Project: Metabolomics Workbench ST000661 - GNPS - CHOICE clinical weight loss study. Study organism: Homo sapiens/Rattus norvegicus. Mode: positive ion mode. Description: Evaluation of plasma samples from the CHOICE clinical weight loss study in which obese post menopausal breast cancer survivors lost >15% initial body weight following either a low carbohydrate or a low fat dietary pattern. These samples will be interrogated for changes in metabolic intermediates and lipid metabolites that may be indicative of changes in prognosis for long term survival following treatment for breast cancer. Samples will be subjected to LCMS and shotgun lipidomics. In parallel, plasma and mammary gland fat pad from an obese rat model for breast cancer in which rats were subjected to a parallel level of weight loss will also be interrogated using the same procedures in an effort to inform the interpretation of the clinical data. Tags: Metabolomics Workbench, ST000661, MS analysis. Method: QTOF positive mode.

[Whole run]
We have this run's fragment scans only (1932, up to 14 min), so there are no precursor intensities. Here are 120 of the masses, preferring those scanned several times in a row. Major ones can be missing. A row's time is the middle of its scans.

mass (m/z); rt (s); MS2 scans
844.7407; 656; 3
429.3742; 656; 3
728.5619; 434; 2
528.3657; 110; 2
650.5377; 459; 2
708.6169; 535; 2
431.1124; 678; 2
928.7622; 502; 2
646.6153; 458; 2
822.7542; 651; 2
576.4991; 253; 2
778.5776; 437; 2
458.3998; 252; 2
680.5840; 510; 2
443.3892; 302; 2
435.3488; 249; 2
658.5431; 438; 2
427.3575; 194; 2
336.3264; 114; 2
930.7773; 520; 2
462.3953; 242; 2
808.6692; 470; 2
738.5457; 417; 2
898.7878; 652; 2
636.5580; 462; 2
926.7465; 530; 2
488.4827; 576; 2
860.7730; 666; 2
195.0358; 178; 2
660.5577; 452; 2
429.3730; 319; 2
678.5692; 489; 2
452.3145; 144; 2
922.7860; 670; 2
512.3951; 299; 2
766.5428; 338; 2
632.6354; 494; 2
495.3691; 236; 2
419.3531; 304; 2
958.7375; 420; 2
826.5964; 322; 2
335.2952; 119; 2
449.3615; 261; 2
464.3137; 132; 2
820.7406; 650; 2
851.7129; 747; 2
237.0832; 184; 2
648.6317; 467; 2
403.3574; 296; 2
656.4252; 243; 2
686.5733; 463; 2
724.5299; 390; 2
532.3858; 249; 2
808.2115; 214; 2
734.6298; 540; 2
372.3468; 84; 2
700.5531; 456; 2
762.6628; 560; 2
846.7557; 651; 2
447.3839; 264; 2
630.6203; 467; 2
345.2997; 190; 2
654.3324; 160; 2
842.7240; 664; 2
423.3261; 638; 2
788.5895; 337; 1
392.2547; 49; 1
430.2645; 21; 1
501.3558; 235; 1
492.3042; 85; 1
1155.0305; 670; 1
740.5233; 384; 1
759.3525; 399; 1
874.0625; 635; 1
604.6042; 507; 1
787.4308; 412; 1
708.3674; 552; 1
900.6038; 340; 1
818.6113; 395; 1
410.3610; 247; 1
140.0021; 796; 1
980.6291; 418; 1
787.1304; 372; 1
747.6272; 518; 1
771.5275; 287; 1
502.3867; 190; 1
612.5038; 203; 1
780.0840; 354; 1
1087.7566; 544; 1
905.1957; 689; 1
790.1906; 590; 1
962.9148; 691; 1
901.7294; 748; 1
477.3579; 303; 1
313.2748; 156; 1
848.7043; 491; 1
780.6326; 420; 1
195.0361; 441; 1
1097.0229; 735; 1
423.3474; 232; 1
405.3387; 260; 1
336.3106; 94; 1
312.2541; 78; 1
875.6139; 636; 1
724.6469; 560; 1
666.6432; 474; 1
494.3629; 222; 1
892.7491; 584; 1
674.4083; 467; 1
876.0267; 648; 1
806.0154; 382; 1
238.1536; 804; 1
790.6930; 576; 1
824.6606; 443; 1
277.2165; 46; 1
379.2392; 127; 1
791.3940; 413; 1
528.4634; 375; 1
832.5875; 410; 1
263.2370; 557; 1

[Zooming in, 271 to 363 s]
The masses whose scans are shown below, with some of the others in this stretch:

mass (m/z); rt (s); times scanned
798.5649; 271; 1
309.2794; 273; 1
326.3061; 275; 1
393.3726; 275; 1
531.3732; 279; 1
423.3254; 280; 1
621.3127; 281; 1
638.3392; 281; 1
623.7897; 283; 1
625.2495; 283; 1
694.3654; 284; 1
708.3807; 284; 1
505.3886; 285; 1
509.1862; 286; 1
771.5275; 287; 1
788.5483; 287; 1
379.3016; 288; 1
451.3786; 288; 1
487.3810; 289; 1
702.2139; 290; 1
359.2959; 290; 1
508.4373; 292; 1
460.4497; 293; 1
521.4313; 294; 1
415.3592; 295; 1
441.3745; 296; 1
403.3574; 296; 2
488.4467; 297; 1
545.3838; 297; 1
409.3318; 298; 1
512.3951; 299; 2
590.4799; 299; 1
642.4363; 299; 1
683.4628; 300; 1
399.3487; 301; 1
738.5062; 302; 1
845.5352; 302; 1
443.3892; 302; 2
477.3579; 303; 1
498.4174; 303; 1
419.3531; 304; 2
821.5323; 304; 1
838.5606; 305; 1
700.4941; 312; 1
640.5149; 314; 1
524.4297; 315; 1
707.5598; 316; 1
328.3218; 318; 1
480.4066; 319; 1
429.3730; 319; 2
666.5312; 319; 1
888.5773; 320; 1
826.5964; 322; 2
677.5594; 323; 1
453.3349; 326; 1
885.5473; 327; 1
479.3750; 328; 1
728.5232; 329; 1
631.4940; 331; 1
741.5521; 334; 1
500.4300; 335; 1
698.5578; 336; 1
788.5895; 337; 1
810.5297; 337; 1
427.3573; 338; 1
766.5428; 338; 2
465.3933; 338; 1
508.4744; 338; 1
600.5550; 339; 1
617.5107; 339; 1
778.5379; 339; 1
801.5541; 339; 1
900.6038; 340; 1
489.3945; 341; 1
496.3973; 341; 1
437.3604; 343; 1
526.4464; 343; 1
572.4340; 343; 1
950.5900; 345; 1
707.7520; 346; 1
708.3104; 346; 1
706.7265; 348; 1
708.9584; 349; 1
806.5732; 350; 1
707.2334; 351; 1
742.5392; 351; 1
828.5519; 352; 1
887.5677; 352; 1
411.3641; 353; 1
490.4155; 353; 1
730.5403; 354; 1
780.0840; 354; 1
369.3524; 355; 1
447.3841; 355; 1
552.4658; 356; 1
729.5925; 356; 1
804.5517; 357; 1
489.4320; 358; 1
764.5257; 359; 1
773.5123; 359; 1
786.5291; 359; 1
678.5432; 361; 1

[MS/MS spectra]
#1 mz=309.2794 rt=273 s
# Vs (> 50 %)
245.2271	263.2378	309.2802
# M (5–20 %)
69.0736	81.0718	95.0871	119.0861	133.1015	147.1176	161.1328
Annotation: A weak lead: FA 18:2 ethyl ester, C20H36O2, [M+H]+.
Annotated peaks: 309.2802 precursor | 263.2378 C18H31O+ (loss of C2H6O) | 245.2271 C18H29+ | 161.1328 C12H17+ | 147.1176 C11H15+ | 133.1015 C10H13+ | 119.0861 C9H11+

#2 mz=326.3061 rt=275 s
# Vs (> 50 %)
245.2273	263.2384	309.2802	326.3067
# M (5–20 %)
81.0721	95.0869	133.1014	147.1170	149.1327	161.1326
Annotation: Appears at about the same time as scan 1, and the two masses fit one molecule, C20H36O2, as [M+H]+ there and [M+NH4]+ here. That would make the ion C20H40NO2+.
Annotated peaks: 326.3067 precursor | 309.2802 C20H37O2+ (loss of NH3) | 263.2384 C18H31O+ | 245.2273 C18H29+ | 161.1326 C12H17+ | 149.1327 C11H17+ | 147.1170 C11H15+ | 133.1014 C10H13+

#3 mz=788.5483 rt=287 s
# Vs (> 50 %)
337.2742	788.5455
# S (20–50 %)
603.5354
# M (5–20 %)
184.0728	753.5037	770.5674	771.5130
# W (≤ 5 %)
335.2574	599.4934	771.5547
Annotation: Likely formula C42H75O10P ([M+NH4]+, ion C42H79NO10P+). Likely class: Glycerophospholipids.
Annotated peaks: 788.5455 precursor | 603.5354 C39H71O4+ | 337.2742 C21H37O3+

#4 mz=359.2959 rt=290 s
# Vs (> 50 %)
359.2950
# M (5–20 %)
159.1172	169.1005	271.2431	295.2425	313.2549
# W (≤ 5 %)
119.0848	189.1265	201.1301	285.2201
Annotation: Composition C24H39O2+; not identified further.
Annotated peaks: 359.2950 precursor | 313.2549 C22H33O+ (loss of C2H6O) | 295.2425 C22H31+ | 271.2431 C20H31+ (loss of C4H8O2) | 159.1172 C12H15+

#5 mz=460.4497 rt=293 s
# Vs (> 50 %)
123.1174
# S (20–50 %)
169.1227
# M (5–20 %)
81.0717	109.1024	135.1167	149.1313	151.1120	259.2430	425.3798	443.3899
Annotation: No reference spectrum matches. Formula: undetermined. Fragments with one fitting formula: 135.1167 C10H15+, 123.1174 C9H15+.

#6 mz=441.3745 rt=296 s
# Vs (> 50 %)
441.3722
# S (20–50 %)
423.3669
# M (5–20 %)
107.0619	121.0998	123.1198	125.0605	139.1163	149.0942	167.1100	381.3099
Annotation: Best ion formula, uncertain: C30H49O2+.

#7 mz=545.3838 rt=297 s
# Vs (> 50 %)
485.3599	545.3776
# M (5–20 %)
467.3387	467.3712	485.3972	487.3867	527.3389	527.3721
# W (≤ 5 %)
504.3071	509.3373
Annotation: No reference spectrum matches. Tentative formulas, best first: C28H53N2O8+, score 0.14.

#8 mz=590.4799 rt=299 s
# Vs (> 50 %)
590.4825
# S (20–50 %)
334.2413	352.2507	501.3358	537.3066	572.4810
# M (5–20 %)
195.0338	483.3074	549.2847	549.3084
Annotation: Best ion formula, uncertain: C36H64NO5+.

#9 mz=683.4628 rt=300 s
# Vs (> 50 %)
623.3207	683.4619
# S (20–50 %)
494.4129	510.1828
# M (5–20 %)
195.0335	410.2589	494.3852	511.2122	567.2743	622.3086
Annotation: Best ion formula, uncertain: C36H69NaO8P+. Another ion of the same compound would help confirm this.

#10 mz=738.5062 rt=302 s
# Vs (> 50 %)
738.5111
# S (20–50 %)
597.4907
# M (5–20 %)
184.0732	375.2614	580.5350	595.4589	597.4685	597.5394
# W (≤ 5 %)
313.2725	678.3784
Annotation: Best ion formula, uncertain: C41H73NO8P+.
Annotated peaks: 738.5111 precursor | 597.4907 C39H65O4+ | 184.0732 C5H15NO4P+

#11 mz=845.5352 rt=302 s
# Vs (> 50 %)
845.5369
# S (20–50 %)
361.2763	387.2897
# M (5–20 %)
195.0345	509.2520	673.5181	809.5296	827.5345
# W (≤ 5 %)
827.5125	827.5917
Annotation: Likely formula C48H77O10P ([M+H]+, ion C48H78O10P+). Likely class: Glycerophospholipids.
Annotated peaks: 845.5369 precursor | 509.2520 C23H42O10P+ | 387.2897 C25H39O3+ | 361.2763 C23H37O3+

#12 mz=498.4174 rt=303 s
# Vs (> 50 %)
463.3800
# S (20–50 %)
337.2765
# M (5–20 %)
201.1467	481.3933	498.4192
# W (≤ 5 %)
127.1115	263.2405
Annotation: Best ion formula, uncertain: C29H56NO5+. Another ion of the same compound would help confirm this.
Annotated peaks: 498.4192 precursor | 463.3800 C29H51O4+ (loss of H2O + NH3)

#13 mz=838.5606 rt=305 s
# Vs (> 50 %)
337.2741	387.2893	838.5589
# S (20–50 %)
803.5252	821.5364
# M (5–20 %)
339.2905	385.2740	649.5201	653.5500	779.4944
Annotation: Composition C46H81NO10P+; not identified further. Likely class: Glycerophospholipids.
Annotated peaks: 838.5589 precursor | 821.5364 C46H78O10P+ (loss of NH3) | 803.5252 C46H76O9P+ (loss of H2O + NH3) | 387.2893 C25H39O3+ | 339.2905 C21H39O3+ | 337.2741 C21H37O3+

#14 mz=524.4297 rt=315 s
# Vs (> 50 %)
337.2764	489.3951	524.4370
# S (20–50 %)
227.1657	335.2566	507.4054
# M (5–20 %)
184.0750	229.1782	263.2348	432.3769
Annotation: Level 3: DG 28:3 | C31H54O5 | [M+NH4]+.
Annotated peaks: 524.4370 precursor | 507.4054 C31H55O5+ (loss of NH3) | 489.3951 C31H53O4+ (loss of H2O + NH3) | 337.2764 C21H37O3+ | 227.1657 C13H23O3+

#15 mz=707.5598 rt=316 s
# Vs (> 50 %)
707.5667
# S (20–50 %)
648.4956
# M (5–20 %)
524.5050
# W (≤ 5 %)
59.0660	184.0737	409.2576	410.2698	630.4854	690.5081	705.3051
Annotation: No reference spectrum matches. Tentative formulas, best first: C41H75N2O7+, score 0.22.

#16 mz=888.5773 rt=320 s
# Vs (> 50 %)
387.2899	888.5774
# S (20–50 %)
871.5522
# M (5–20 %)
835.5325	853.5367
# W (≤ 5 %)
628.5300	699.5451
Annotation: Likely formula C50H79O10P ([M+NH4]+, ion C50H83NO10P+). Likely class: Glycerophospholipids.
Annotated peaks: 888.5774 precursor | 871.5522 C50H80O10P+ (loss of NH3) | 853.5367 C50H78O9P+ (loss of H2O + NH3) | 835.5325 C50H76O8P+ (loss of 2 H2O + NH3) | 387.2899 C25H39O3+

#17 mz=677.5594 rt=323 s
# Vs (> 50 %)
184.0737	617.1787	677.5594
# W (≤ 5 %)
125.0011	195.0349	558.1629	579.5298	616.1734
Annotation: [M+H]+ of SM 32:0;O2, C37H77N2O6P (rule-based lipid annotation).
Annotated peaks: 677.5594 precursor | 184.0737 C5H15NO4P+

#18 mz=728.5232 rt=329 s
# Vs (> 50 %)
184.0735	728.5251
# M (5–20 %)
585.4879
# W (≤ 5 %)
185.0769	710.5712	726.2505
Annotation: Level 3: PC 32:3 | C40H74NO8P | [M+H]+.
Annotated peaks: 728.5251 precursor | 585.4879 C38H65O4+ | 184.0735 C5H15NO4P+

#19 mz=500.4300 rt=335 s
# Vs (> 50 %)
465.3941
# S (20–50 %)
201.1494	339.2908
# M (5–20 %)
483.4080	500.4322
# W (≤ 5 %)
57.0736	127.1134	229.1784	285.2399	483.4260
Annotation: Lipid: DG 8:0_18:1 (C29H54O5, [M+NH4]+).
Annotated peaks: 500.4322 precursor | 483.4080 C29H55O5+ (loss of NH3) | 465.3941 C29H53O4+ (loss of H2O + NH3) | 339.2908 C21H39O3+ | 201.1494 C11H21O3+

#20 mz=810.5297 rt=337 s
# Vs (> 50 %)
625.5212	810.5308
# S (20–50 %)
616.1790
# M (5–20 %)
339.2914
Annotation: Lipid: PS 38:5 (C44H76NO10P, [M+H]+).
Annotated peaks: 810.5308 precursor | 339.2914 C21H39O3+

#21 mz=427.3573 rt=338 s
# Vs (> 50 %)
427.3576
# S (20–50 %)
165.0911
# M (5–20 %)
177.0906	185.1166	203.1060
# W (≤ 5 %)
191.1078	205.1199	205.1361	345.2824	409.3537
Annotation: Likely formula C29H46O2 ([M+H]+, ion C29H47O2+). Likely class: Prenol lipids.
Ranked candidates for C29H46O2 [M+H]+: 37% CC(C)=CCCC(C)=CCCC(C)CCCC1(C)CCc2c(C)c(O)c(C)c(C)c2O1 | 14% Cc1c(C)c2c(c(C)c1O)CCC(C)(CCCC(C)CC=CC(C)C=CCC(C)C)O2 | 10% C=CC(C(C)CCC=C(C)CCCC(C)C)C1(C)CCc2c(C)c(O)c(C)c(C)c2O1 | 39% none of these
Annotated peaks: 427.3576 precursor | 191.1078 C12H15O2+ | 177.0906 C11H13O2+ | 165.0911 C10H13O2+

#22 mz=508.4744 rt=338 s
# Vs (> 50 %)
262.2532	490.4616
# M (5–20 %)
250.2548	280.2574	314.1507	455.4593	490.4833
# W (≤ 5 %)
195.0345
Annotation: A weak lead: Cer 32:2;O2, C32H61NO3, [M+H]+.
Annotated peaks: 490.4616 C32H60NO2+ (loss of H2O) | 262.2532 C18H32N+ | 250.2548 C17H32N+

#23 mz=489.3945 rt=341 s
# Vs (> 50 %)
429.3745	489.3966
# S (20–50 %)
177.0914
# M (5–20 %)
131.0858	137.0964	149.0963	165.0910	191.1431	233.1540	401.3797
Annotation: Composition C31H53O4+; not identified further.
Annotated peaks: 489.3966 precursor | 429.3745 C29H49O2+ (loss of C2H4O2) | 401.3797 C28H49O+ (loss of C3H4O3) | 233.1540 C15H21O2+ | 191.1431 C13H19O+ | 177.0914 C11H13O2+ | 165.0910 C10H13O2+ | 149.0963 C10H13O+ | 137.0964 C9H13O+ | 131.0858 C10H11+

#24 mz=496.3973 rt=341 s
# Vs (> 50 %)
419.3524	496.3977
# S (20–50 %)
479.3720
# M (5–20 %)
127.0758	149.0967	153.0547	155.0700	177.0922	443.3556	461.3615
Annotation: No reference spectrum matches. Formula: undetermined. Losses from the precursor: NH3 to 479.3720, H2O + NH3 to 461.3615. Fragments with one fitting formula: 149.0967 C10H13O+, 127.0758 C7H11O2+.

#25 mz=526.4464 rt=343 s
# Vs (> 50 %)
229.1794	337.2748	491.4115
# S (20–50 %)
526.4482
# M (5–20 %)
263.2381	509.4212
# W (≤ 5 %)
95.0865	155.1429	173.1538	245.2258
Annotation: DG 10:0_18:2, C31H56O5, [M+NH4]+; diacylglycerol by its class-specific fragments.
Annotated peaks: 526.4482 precursor | 509.4212 C31H57O5+ (loss of NH3) | 491.4115 C31H55O4+ (loss of H2O + NH3) | 337.2748 C21H37O3+ | 263.2381 C18H31O+ | 229.1794 C13H25O3+

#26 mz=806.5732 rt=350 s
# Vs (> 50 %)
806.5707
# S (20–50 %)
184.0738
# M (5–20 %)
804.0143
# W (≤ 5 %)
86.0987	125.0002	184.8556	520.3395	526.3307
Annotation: Lipid: PC 38:6 (C46H80NO8P, [M+H]+).
Annotated peaks: 806.5707 precursor | 520.3395 C26H51NO7P+ | 184.0738 C5H15NO4P+ | 125.0002 C2H6O4P+

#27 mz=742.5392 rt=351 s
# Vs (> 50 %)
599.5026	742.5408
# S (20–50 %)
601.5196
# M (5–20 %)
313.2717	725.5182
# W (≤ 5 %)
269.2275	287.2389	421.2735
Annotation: PE 36:3, C41H76NO8P, [M+H]+; phosphatidylethanolamine by its class-specific fragments.
Annotated peaks: 742.5408 precursor | 601.5196 C39H69O4+ | 599.5026 C39H67O4+ | 269.2275 C20H29+

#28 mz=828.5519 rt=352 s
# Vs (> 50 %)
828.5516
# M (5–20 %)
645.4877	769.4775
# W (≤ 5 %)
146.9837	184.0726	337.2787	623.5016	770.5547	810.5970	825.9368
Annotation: Comes out with scan 26, and the two masses fit one molecule, C46H80NO8P, as [M+H]+ there and [M+Na]+ here. That would make the ion C46H80NNaO8P+.
Annotated peaks: 828.5516 precursor | 769.4775 C43H71NaO8P+ (loss of C3H9N) | 146.9837 C4H4O4P+

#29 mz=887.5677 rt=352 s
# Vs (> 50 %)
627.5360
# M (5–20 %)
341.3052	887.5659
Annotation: Likely formula C47H83O13P ([M+H]+, ion C47H84O13P+). Likely class: Glycerophospholipids.
Annotated peaks: 887.5659 precursor | 627.5360 C41H71O4+ | 341.3052 C21H41O3+

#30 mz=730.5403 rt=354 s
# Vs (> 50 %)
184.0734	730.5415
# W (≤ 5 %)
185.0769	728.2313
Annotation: PC 32:2, C40H76NO8P, [M+H]+; phosphatidylcholine by its class-specific fragments. Sum composition; the individual chains are not resolved.
Annotated peaks: 730.5415 precursor | 184.0734 C5H15NO4P+

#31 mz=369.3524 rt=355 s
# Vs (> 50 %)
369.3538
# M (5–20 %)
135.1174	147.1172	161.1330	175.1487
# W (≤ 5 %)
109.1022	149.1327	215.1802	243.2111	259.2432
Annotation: Composition C27H45+; not identified further. Likely class: Steroids and steroid derivatives.
Annotated peaks: 369.3538 precursor | 259.2432 C19H31+ | 243.2111 C18H27+ | 215.1802 C16H23+ | 175.1487 C13H19+ | 161.1330 C12H17+ | 149.1327 C11H17+ | 147.1172 C11H15+ | 135.1174 C10H15+ | 109.1022 C8H13+

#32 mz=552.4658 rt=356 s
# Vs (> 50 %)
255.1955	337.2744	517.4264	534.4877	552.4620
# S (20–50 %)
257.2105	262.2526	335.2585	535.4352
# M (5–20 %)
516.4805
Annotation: Composition C33H62NO5+; not identified further. Likely class: Glycerolipids.
Annotated peaks: 552.4620 precursor | 535.4352 C33H59O5+ (loss of NH3) | 517.4264 C33H57O4+ (loss of H2O + NH3) | 337.2744 C21H37O3+ | 335.2585 C21H35O3+ | 262.2526 C18H32N+ | 255.1955 C15H27O3+

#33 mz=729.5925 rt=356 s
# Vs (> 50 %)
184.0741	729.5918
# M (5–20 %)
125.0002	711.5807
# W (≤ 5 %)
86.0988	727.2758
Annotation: Lipid: SM 36:2;O2 (C41H81N2O6P, [M+H]+).
Annotated peaks: 729.5918 precursor | 711.5807 C41H80N2O5P+ (loss of H2O) | 184.0741 C5H15NO4P+ | 125.0002 C2H6O4P+

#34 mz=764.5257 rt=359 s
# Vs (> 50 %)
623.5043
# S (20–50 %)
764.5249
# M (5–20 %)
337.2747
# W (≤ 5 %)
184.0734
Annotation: PE 38:6, C43H74NO8P, [M+H]+; phosphatidylethanolamine by its class-specific fragments.
Annotated peaks: 764.5249 precursor | 623.5043 C41H67O4+ | 337.2747 C21H37O3+

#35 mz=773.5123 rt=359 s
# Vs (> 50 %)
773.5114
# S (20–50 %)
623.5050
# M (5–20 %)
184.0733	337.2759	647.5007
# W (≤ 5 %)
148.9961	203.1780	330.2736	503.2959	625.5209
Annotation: [M+H]+ of C45H73O8P; a weak lead is CCC=CCC=CCC=CCC=CCC=CCC=CCCC(=O)OC(COC(=O)CCCCCCCC=CCC=CCCCCC)COP(=O)(O)OCC or something close to it.
Annotated peaks: 773.5114 precursor | 625.5209 C41H69O4+ | 503.2959 C29H44O5P+ | 337.2759 C21H37O3+

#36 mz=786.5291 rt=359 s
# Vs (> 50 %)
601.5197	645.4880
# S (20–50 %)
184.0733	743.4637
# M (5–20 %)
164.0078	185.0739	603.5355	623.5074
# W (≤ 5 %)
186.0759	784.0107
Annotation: Level 3: PS 36:3 | C42H76NO10P | [M+H]+.
Annotated peaks: 645.4880 C36H70O7P+ | 623.5074 C41H67O4+ | 603.5355 C39H71O4+ | 601.5197 C39H69O4+

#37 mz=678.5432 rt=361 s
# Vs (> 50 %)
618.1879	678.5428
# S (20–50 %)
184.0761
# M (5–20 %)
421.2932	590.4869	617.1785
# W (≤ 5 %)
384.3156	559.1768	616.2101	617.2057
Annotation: Best ion formula, uncertain: C37H77NO7P+.

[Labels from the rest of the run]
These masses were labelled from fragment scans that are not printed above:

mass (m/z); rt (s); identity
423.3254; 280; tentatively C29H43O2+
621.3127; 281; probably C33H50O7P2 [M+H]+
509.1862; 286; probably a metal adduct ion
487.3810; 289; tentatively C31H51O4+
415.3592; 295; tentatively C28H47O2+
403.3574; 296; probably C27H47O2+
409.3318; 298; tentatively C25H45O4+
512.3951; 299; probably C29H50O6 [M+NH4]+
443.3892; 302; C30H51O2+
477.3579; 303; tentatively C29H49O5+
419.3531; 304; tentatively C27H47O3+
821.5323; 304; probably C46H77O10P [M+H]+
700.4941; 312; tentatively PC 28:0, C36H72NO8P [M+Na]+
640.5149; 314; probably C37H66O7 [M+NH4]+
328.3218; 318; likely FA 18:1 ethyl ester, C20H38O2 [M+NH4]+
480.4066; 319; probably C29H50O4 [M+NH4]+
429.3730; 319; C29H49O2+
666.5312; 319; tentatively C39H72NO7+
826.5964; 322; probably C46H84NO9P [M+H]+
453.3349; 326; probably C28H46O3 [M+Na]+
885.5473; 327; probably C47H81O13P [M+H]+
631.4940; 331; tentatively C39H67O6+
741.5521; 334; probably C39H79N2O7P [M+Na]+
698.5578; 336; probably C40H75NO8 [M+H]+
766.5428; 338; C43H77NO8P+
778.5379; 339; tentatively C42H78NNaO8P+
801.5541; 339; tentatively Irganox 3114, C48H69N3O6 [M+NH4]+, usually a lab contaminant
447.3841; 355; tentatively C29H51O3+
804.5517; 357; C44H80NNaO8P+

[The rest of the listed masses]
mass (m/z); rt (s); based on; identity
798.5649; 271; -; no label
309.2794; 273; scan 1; tentatively FA 18:2 ethyl ester, C20H36O2 [M+H]+
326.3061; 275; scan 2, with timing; probably [M+NH4]+ of the molecule that gives 309.2794 (tentatively FA 18:2 ethyl ester)
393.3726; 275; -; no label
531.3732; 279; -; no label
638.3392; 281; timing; probably [M+NH4]+ of the molecule that gives 621.3127 (C33H50O7P2)
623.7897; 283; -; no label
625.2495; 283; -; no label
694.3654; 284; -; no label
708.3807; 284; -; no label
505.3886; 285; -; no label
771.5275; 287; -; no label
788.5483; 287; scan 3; probably C42H75O10P [M+NH4]+
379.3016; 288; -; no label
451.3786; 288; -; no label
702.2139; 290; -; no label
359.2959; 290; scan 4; C24H39O2+
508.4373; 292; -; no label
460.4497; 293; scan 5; no label
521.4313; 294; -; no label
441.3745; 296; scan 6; tentatively C30H49O2+
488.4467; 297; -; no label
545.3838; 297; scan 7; no label
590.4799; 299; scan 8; tentatively C36H64NO5+
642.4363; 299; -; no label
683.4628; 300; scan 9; tentatively C36H69NaO8P+
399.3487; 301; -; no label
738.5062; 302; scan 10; tentatively C41H73NO8P+
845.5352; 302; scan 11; probably C48H77O10P [M+H]+
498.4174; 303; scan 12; tentatively C29H56NO5+
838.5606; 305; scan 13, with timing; probably [M+NH4]+ of the molecule that gives 821.5323 (C46H77O10P)
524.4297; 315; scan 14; DG 28:3, C31H54O5 [M+NH4]+
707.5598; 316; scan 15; no label
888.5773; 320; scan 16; probably C50H79O10P [M+NH4]+
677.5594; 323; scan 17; SM 32:0;O2, C37H77N2O6P [M+H]+
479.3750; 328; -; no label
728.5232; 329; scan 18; PC 32:3, C40H74NO8P [M+H]+
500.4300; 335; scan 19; DG 8:0_18:1, C29H54O5 [M+NH4]+
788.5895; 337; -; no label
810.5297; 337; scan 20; PS 38:5, C44H76NO10P [M+H]+
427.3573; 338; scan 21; probably C29H46O2 [M+H]+
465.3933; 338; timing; probably [M+H-H2O]+ of the molecule that gives 500.4300 (DG 8:0_18:1)
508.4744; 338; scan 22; tentatively Cer 32:2;O2, C32H61NO3 [M+H]+
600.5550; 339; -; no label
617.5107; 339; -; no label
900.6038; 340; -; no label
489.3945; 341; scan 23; C31H53O4+
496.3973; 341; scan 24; no label
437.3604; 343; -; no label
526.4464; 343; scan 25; DG 10:0_18:2, C31H56O5 [M+NH4]+
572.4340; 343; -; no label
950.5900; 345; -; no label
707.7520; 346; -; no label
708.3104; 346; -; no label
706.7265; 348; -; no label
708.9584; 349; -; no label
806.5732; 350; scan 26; PC 38:6, C46H80NO8P [M+H]+
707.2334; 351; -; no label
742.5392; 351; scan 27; PE 36:3, C41H76NO8P [M+H]+
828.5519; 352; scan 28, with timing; probably [M+Na]+ of the molecule that gives 806.5732 (PC 38:6)
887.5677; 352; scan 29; probably C47H83O13P [M+H]+
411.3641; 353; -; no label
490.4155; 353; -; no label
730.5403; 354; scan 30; PC 32:2, C40H76NO8P [M+H]+
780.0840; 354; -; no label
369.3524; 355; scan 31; C27H45+
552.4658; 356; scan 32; C33H62NO5+
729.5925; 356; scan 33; SM 36:2;O2, C41H81N2O6P [M+H]+
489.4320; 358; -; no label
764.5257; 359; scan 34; PE 38:6, C43H74NO8P [M+H]+
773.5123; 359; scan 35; tentatively CCC=CCC=CCC=CCC=CCC=CCC=CCCC(=O)OC(COC(=O)CCCCCCCC=CCC=CCCCCC)COP(=O)(O)OCC or an isomer, C45H73O8P [M+H]+
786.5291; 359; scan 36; PS 36:3, C42H76NO10P [M+H]+
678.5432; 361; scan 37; tentatively C37H77NO7P+

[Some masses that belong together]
- At 273 s, 2 masses probably come from one molecule, tentatively FA 18:2 ethyl ester (C20H36O2): 309.2794 [M+H]+ and 326.3061 [M+NH4]+.
- At 281 s, 2 masses probably come from one molecule, C33H50O7P2: 621.3127 [M+H]+ and 638.3392 [M+NH4]+.
- At 304 s, 2 masses probably come from one molecule, C46H77O10P: 821.5323 [M+H]+ and 838.5606 [M+NH4]+.
- At 335 s, 2 masses probably come from one molecule, DG 8:0_18:1 (C29H54O5): 500.4300 [M+NH4]+ and 465.3933 [M+H-H2O]+.
- At 350 s, 2 masses probably come from one molecule, PC 38:6 (C46H80NO8P): 806.5732 [M+H]+ and 828.5519 [M+Na]+.